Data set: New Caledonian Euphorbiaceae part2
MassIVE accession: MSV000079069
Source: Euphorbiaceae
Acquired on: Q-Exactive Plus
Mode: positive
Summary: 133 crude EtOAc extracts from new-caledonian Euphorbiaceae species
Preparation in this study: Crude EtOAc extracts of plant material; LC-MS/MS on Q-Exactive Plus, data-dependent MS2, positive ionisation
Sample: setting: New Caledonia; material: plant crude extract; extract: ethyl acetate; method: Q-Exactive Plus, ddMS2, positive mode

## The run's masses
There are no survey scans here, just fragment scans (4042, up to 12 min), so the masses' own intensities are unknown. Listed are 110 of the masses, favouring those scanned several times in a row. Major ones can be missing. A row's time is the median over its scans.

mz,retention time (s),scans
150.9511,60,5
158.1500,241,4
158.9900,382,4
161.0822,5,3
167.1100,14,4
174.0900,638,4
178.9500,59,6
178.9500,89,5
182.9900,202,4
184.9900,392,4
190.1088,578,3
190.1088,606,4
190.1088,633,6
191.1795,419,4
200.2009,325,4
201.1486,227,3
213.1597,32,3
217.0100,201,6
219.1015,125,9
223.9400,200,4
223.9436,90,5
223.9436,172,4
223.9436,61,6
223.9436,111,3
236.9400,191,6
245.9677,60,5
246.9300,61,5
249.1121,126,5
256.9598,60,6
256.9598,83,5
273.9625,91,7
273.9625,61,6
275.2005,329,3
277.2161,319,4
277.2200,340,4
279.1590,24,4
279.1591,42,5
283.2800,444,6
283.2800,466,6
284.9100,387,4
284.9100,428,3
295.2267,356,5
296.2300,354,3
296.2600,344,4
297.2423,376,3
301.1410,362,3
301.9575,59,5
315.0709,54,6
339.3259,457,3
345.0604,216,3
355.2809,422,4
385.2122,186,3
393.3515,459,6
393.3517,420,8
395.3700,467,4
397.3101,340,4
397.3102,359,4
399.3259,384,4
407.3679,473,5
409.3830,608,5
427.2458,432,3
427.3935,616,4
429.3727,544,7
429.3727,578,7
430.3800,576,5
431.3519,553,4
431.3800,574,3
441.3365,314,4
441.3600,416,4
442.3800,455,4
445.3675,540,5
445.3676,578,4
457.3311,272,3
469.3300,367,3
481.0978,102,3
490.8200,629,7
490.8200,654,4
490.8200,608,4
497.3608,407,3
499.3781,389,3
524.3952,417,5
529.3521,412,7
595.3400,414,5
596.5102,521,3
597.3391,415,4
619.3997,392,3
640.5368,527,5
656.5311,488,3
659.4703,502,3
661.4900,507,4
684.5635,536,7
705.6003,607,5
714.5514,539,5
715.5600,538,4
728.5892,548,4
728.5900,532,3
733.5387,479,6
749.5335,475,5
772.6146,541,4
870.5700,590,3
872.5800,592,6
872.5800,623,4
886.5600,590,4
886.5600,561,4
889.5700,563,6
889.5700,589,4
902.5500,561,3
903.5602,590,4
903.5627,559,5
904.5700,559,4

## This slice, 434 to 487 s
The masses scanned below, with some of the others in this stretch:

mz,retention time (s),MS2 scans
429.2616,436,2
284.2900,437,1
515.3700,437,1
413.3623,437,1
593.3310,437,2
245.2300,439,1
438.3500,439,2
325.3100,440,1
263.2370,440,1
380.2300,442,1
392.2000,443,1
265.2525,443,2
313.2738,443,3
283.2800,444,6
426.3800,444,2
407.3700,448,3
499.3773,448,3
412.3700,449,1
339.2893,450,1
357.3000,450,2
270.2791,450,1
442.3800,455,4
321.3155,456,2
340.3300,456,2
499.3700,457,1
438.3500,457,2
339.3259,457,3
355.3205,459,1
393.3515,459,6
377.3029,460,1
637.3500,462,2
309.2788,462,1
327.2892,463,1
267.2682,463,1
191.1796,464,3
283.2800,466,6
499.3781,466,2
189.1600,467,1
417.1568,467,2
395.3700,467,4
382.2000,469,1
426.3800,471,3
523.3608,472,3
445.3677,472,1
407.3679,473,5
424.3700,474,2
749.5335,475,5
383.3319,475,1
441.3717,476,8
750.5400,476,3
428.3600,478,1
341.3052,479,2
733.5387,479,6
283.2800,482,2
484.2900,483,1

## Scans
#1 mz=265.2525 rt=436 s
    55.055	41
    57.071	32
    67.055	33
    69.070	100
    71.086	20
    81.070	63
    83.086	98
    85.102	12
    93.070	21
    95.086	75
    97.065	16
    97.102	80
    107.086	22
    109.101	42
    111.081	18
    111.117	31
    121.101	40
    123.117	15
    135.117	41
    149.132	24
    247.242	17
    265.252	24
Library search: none. No formula scored well. Low-mass fragments fit 149.132 C11H17+, 135.117 C10H15+, 123.117 C9H15+, 111.117 C8H15+, 111.081 C7H11O+, 109.101 C8H13+, 107.086 C8H11+, 97.102 C7H13+, 97.065 C6H9O+, 95.086 C7H11+, 93.070 C7H9+, 85.102 C6H13+, 83.086 C6H11+, 81.070 C6H9+.

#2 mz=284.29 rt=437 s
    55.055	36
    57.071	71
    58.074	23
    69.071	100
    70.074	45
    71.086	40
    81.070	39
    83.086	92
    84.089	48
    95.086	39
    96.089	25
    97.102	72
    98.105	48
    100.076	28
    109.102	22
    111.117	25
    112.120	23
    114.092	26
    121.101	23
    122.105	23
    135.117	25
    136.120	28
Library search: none. No formula scored well. Low-mass fragments fit 83.086 C6H11+, 81.070 C6H9+.

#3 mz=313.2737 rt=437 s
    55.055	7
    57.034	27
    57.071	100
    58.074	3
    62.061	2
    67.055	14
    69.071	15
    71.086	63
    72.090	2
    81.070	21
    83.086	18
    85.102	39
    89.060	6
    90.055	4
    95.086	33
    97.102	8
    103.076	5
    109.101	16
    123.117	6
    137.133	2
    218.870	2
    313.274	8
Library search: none. No formula scored well. Low-mass fragments fit 123.117 C9H15+, 109.101 C8H13+, 97.102 C7H13+, 95.086 C7H11+, 89.060 C4H9O2+, 85.102 C6H13+, 83.086 C6H11+, 81.070 C6H9+.

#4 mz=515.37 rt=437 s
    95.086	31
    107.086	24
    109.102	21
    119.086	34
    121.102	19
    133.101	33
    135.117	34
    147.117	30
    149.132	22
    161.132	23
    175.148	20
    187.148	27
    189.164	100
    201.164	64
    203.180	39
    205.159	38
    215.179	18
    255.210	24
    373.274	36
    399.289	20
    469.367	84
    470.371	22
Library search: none. No formula scored well. Low-mass fragments fit 161.132 C12H17+, 149.132 C11H17+, 147.117 C11H15+, 135.117 C10H15+, 133.101 C10H13+, 119.086 C9H11+, 109.102 C8H13+, 107.086 C8H11+, 95.086 C7H11+.

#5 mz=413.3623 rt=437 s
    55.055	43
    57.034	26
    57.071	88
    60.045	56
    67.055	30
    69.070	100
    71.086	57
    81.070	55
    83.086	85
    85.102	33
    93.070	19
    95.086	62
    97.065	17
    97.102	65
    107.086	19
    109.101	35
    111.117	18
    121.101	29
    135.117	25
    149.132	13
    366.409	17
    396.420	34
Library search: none. No formula scored well. Low-mass fragments fit 149.132 C11H17+, 135.117 C10H15+, 111.117 C8H15+, 109.101 C8H13+, 107.086 C8H11+, 97.102 C7H13+, 97.065 C6H9O+, 95.086 C7H11+, 93.070 C7H9+, 85.102 C6H13+, 83.086 C6H11+, 81.070 C6H9+, 71.086 C5H11+.

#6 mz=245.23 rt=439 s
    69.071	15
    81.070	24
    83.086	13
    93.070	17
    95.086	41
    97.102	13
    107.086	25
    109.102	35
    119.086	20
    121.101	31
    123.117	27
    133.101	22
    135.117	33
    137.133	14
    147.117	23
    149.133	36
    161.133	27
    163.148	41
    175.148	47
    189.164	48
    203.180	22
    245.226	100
The ion at 123.117 would be the monomer if this is a proton-bound dimer. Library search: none. No formula scored well.

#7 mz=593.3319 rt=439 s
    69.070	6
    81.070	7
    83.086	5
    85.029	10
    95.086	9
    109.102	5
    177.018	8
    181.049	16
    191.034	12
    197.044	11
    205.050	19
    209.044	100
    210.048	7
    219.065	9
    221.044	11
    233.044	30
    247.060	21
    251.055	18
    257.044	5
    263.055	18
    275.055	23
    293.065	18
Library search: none. No formula scored well. Low-mass fragments fit 109.102 C8H13+, 95.086 C7H11+, 85.029 C4H5O2+, 83.086 C6H11+, 81.070 C6H9+.

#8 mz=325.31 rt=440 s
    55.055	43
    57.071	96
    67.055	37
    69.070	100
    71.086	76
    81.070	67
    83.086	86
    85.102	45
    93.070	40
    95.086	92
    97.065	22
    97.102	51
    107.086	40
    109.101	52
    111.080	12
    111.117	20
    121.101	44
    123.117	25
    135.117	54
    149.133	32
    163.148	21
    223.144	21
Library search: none. No formula scored well. Low-mass fragments fit 123.117 C9H15+, 111.117 C8H15+, 111.080 C7H11O+, 109.101 C8H13+, 107.086 C8H11+, 97.102 C7H13+, 97.065 C6H9O+, 95.086 C7H11+, 93.070 C7H9+, 85.102 C6H13+, 83.086 C6H11+, 81.070 C6H9+.

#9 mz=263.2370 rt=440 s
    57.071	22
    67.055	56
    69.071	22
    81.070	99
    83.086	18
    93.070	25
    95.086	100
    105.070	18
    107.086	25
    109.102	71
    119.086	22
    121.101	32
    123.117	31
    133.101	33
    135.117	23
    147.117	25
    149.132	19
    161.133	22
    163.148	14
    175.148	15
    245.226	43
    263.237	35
Level 2: 2,4,6-Tri-tert-butylphenol | C18H30O | [M+H]+ | CC(C)(C)c1cc(C(C)(C)C)c(O)c(C(C)(C)C)c1.
Assigned peaks: 57.071: C4H9+; 67.055: C5H7+; 69.071: C5H9+; 81.070: C6H9+; 83.086: C6H11+; 93.070: C7H9+; 95.086: C7H11+; 105.070: C8H9+; 107.086: C8H11+; 109.102: C8H13+; 119.086: C9H11+; 123.117: C9H15+; 133.101: C10H13+; 135.117: C10H15+; 147.117: C11H15+; 149.132: C11H17+; 161.133: C12H17+; 163.148: C12H19+; 175.148: C13H19+; 245.226: C18H29+; 263.237: C18H31O+ (precursor)

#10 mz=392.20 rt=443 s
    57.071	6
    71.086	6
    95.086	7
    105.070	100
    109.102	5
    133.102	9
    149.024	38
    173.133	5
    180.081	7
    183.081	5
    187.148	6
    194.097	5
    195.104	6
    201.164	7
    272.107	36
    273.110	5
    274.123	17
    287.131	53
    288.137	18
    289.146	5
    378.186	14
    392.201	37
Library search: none. No formula scored well. Low-mass fragments fit 173.133 C13H17+, 133.102 C10H13+, 105.070 C8H9+, 95.086 C7H11+.

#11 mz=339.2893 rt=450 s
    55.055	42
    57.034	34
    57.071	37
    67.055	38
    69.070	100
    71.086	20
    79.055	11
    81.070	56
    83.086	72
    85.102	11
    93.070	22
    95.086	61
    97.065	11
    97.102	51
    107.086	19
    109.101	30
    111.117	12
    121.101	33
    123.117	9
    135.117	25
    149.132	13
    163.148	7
MG 18:1, C21H40O4, [M+H-H2O]+ (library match).
Assigned peaks: 55.055: C4H7+; 57.034: C3H5O+; 57.071: C4H9+; 67.055: C5H7+; 69.070: C5H9+; 71.086: C5H11+; 79.055: C6H7+; 81.070: C6H9+; 83.086: C6H11+; 85.102: C6H13+; 93.070: C7H9+; 95.086: C7H11+; 97.065: C6H9O+; 97.102: C7H13+; 107.086: C8H11+; 109.101: C8H13+; 111.117: C8H15+; 123.117: C9H15+; 135.117: C10H15+; 149.132: C11H17+; 163.148: C12H19+

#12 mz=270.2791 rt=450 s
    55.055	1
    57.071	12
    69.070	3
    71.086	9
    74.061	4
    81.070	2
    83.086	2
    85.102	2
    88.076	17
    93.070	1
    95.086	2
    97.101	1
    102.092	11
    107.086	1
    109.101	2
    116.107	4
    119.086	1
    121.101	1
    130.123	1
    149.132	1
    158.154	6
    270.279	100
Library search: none. No formula scored well. Low-mass fragments fit 158.154 C9H20NO+, 130.123 C7H16NO+, 116.107 C6H14NO+, 102.092 C5H12NO+, 97.101 C7H13+, 88.076 C4H10NO+, 85.102 C6H13+, 83.086 C6H11+, 74.061 C3H8NO+, 69.070 C5H9+.

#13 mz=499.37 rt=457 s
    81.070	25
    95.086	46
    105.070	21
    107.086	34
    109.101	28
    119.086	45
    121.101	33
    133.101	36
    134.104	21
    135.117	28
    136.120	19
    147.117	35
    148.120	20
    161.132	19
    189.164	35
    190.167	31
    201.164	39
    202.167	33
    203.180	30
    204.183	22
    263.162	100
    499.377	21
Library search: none. No formula scored well. Low-mass fragments fit 161.132 C12H17+, 147.117 C11H15+, 135.117 C10H15+, 133.101 C10H13+, 119.086 C9H11+, 109.101 C8H13+, 107.086 C8H11+, 105.070 C8H9+, 95.086 C7H11+, 81.070 C6H9+.

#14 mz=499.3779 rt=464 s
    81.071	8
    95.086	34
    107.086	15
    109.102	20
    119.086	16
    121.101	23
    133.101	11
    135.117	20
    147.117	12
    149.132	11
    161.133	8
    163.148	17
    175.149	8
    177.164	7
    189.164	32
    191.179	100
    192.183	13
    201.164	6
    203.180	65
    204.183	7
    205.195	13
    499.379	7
Ursolic acid 3-acetate, C32H50O4, [M+H]+, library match (level 2). SMILES CC(=O)OC1CCC2(C)C(CCC3(C)C2CC=C2C4C(C)C(C)CCC4(C(=O)O)CCC23C)C1(C)C Ambiguous: Oleanolic acid 3-acetate (CC(=O)OC1CCC2(C)C(CCC3(C)C2CC=C2C4CC(C)(C)CCC4(C(=O)O)CCC23C)C1(C)C) fits too. Compound class: Prenol lipids.
Assigned peaks: 81.071: C6H9+; 95.086: C7H11+; 107.086: C8H11+; 109.102: C8H13+; 119.086: C9H11+; 133.101: C10H13+; 135.117: C10H15+; 147.117: C11H15+; 149.132: C11H17+; 161.133: C12H17+; 163.148: C12H19+; 175.149: C13H19+; 177.164: C13H21+; 189.164: C14H21+; 191.179: C14H23+; 201.164: C15H21+; 203.180: C15H23+; 205.195: C15H25+; 499.379: C32H51O4+ (precursor)

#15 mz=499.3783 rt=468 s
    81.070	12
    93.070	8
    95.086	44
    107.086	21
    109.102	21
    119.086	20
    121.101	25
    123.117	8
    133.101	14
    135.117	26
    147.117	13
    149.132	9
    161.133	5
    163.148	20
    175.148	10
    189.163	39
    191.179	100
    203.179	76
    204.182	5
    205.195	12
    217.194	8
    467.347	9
Tentative: Ursolic acid 3-acetate (C32H50O4, [M+H]+), C1(C)(C)C(OC(C)=O)CCC2(C)C1CCC1(C)C2CC=C2C3C(C)C(C)CCC3(C(=O)O)CCC21C, or a close isomer. The isomer Oleanolic acid 3-acetate (CC(=O)OC1CCC2(C)C(CCC3(C)C2CC=C2C4CC(C)(C)CCC4(C(=O)O)CCC23C)C1(C)C) fits about as well. Belongs to Prenol lipids.
Assigned peaks: 81.070: C6H9+; 93.070: C7H9+; 95.086: C7H11+; 107.086: C8H11+; 109.102: C8H13+; 119.086: C9H11+; 123.117: C9H15+; 133.101: C10H13+; 135.117: C10H15+; 147.117: C11H15+; 149.132: C11H17+; 161.133: C12H17+; 163.148: C12H19+; 175.148: C13H19+; 189.163: C14H21+; 191.179: C14H23+; 203.179: C15H23+; 205.195: C15H25+; 217.194: C16H25+

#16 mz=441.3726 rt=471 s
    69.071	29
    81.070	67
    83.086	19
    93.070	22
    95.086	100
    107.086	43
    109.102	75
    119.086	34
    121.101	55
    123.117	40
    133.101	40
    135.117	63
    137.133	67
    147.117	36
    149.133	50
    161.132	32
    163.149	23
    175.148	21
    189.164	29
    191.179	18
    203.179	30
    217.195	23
Level 3: C30H52O4 | [M+H-2H2O]+ | Protopanaxatriol or isomer | CC(C)=CCCC(C)(O)C1CCC2(C)C1C(O)CC1C3(C)CCC(O)C(C)(C)C3C(O)CC12C. Belongs to Lipids and lipid-like molecules / Prenol lipids.
Assigned peaks: 69.071: C5H9+; 81.070: C6H9+; 93.070: C7H9+; 95.086: C7H11+; 107.086: C8H11+; 109.102: C8H13+; 119.086: C9H11+; 123.117: C9H15+; 133.101: C10H13+; 135.117: C10H15+; 147.117: C11H15+; 149.133: C11H17+; 161.132: C12H17+; 163.149: C12H19+; 189.164: C14H21+; 203.179: C15H23+; 217.195: C16H25+

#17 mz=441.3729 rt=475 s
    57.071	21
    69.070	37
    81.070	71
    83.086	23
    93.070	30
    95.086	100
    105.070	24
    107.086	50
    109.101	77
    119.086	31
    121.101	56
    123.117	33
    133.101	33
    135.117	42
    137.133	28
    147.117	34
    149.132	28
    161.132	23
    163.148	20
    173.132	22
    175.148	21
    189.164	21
Level 2: Protopanaxatriol | C30H52O4 | [M+H-2H2O]+ | CC(C)=CCCC(C)(O)C1CCC2(C)C1C(O)CC1C3(C)CCC(O)C(C)(C)C3C(O)CC12C A positional isomer or stereoisomer could give the same spectrum.
Assigned peaks: 57.071: C4H9+; 69.070: C5H9+; 81.070: C6H9+; 83.086: C6H11+; 93.070: C7H9+; 95.086: C7H11+; 105.070: C8H9+; 107.086: C8H11+; 109.101: C8H13+; 119.086: C9H11+; 123.117: C9H15+; 133.101: C10H13+; 135.117: C10H15+; 147.117: C11H15+; 149.132: C11H17+; 161.132: C12H17+; 163.148: C12H19+; 173.132: C13H17+; 175.148: C13H19+; 189.164: C14H21+

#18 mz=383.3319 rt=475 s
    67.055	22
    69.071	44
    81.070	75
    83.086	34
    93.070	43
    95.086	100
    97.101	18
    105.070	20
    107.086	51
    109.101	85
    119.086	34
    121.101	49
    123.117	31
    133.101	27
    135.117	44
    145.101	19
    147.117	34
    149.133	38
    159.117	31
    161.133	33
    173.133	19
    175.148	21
24-oxocholesterol (LMST01010133), C27H44O2, [M+H-H2O]+, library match (level 2). SMILES CC(C)C(=O)CCC(C)C1CCC2C3CC=C4CC(O)CCC4(C)C3CCC12C A positional isomer or stereoisomer could give the same spectrum. Belongs to Steroids and steroid derivatives.
Assigned peaks: 67.055: C5H7+; 69.071: C5H9+; 81.070: C6H9+; 83.086: C6H11+; 93.070: C7H9+; 95.086: C7H11+; 105.070: C8H9+; 107.086: C8H11+; 109.101: C8H13+; 119.086: C9H11+; 123.117: C9H15+; 133.101: C10H13+; 135.117: C10H15+; 145.101: C11H13+; 147.117: C11H15+; 149.133: C11H17+; 159.117: C12H15+; 161.133: C12H17+; 173.133: C13H17+; 175.148: C13H19+

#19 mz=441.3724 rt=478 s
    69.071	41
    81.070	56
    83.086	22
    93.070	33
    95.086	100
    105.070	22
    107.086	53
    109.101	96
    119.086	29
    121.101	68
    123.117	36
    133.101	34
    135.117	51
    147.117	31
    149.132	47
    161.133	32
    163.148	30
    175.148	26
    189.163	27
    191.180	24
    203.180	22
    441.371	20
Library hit: Protopanaxatriol; C30H52O4; [M+H-2H2O]+; CC(C)=CCCC(C)(O)C1CCC2(C)C1C(O)CC1C3(C)CCC(O)C(C)(C)C3C(O)CC12C. Stereochemistry is not determined. Belongs to Prenol lipids.
Assigned peaks: 69.071: C5H9+; 81.070: C6H9+; 83.086: C6H11+; 93.070: C7H9+; 95.086: C7H11+; 105.070: C8H9+; 107.086: C8H11+; 109.101: C8H13+; 119.086: C9H11+; 123.117: C9H15+; 133.101: C10H13+; 135.117: C10H15+; 147.117: C11H15+; 149.132: C11H17+; 161.133: C12H17+; 163.148: C12H19+; 175.148: C13H19+; 189.163: C14H21+; 203.180: C15H23+; 441.371: C30H49O2+ (precursor)

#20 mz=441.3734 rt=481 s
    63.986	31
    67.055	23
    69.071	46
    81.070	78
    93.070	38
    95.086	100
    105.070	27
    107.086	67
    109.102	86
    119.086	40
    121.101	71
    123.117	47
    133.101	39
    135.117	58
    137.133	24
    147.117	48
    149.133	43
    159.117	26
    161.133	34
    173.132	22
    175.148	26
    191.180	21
Protopanaxatriol, C30H52O4, [M+H-2H2O]+, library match (level 2). SMILES CC(C)=CCCC(C)(O)C1CCC2(C)C1C(O)CC1C3(C)CCC(O)C(C)(C)C3C(O)CC12C.
Assigned peaks: 67.055: C5H7+; 69.071: C5H9+; 81.070: C6H9+; 93.070: C7H9+; 95.086: C7H11+; 105.070: C8H9+; 107.086: C8H11+; 109.102: C8H13+; 119.086: C9H11+; 123.117: C9H15+; 133.101: C10H13+; 135.117: C10H15+; 147.117: C11H15+; 149.133: C11H17+; 159.117: C12H15+; 161.133: C12H17+; 173.132: C13H17+; 175.148: C13H19+

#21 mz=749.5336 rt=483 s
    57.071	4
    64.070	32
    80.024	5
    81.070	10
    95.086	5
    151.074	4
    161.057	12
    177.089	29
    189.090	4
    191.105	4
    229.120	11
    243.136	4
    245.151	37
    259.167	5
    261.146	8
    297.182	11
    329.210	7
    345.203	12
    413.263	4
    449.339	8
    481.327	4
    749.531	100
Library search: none. No formula scored well. Low-mass fragments fit 95.086 C7H11+, 81.070 C6H9+.

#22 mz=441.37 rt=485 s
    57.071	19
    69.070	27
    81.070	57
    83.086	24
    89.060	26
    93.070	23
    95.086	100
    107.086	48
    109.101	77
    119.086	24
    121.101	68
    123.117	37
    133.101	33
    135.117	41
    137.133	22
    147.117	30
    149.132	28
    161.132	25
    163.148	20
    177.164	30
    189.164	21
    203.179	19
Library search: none. No formula scored well. Low-mass fragments fit 163.148 C12H19+, 149.132 C11H17+, 147.117 C11H15+, 137.133 C10H17+, 135.117 C10H15+, 133.101 C10H13+, 123.117 C9H15+, 119.086 C9H11+, 109.101 C8H13+, 107.086 C8H11+, 95.086 C7H11+, 93.070 C7H9+, 89.060 C4H9O2+, 83.086 C6H11+, 81.070 C6H9+. Possible markers: 89.060 (polyethylene glycol unit).

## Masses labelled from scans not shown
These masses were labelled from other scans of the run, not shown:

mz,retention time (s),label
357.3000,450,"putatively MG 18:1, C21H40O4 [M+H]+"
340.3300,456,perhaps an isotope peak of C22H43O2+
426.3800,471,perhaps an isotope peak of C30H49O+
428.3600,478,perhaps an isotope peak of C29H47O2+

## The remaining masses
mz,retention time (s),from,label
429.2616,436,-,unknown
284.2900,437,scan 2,unknown
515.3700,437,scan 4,unknown
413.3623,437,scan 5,unknown
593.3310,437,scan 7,unknown
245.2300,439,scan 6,unknown
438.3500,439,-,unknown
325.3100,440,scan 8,unknown
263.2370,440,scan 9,"putatively 2,4,6-Tri-tert-butylphenol, C18H30O [M+H]+, usually a lab contaminant"
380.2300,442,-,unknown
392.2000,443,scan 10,unknown
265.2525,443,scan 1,unknown
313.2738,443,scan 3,unknown
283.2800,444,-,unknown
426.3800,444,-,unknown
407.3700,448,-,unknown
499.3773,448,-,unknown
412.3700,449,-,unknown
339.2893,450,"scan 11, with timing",probably [M+H-H2O]+ of the molecule that gives 357.3000 (putatively MG 18:1)
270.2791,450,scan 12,unknown
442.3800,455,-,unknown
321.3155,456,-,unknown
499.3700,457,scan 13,unknown
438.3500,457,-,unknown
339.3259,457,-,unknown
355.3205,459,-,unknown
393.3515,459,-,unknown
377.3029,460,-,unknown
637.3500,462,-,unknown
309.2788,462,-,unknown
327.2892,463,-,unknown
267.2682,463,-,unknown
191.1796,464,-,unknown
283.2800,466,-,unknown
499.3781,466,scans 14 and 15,"putatively Ursolic acid 3-acetate or an isomer, C32H50O4 [M+H]+"
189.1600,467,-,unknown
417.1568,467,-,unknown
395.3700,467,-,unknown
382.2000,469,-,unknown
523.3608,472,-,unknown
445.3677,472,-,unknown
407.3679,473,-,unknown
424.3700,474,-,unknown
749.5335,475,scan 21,unknown
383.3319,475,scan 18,"putatively 24-oxocholesterol (LMST01010133), C27H44O2 [M+H-H2O]+"
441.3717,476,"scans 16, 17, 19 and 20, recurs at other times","putatively Protopanaxatriol, C30H52O4 [M+H-2H2O]+ (perhaps background, or a peak's tail)"
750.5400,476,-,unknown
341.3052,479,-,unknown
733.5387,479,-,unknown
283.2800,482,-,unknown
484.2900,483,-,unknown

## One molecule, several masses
- At 450 s, 2 masses probably come from one molecule, putatively MG 18:1 (C21H40O4): 357.3000 [M+H]+ and 339.2893 [M+H-H2O]+.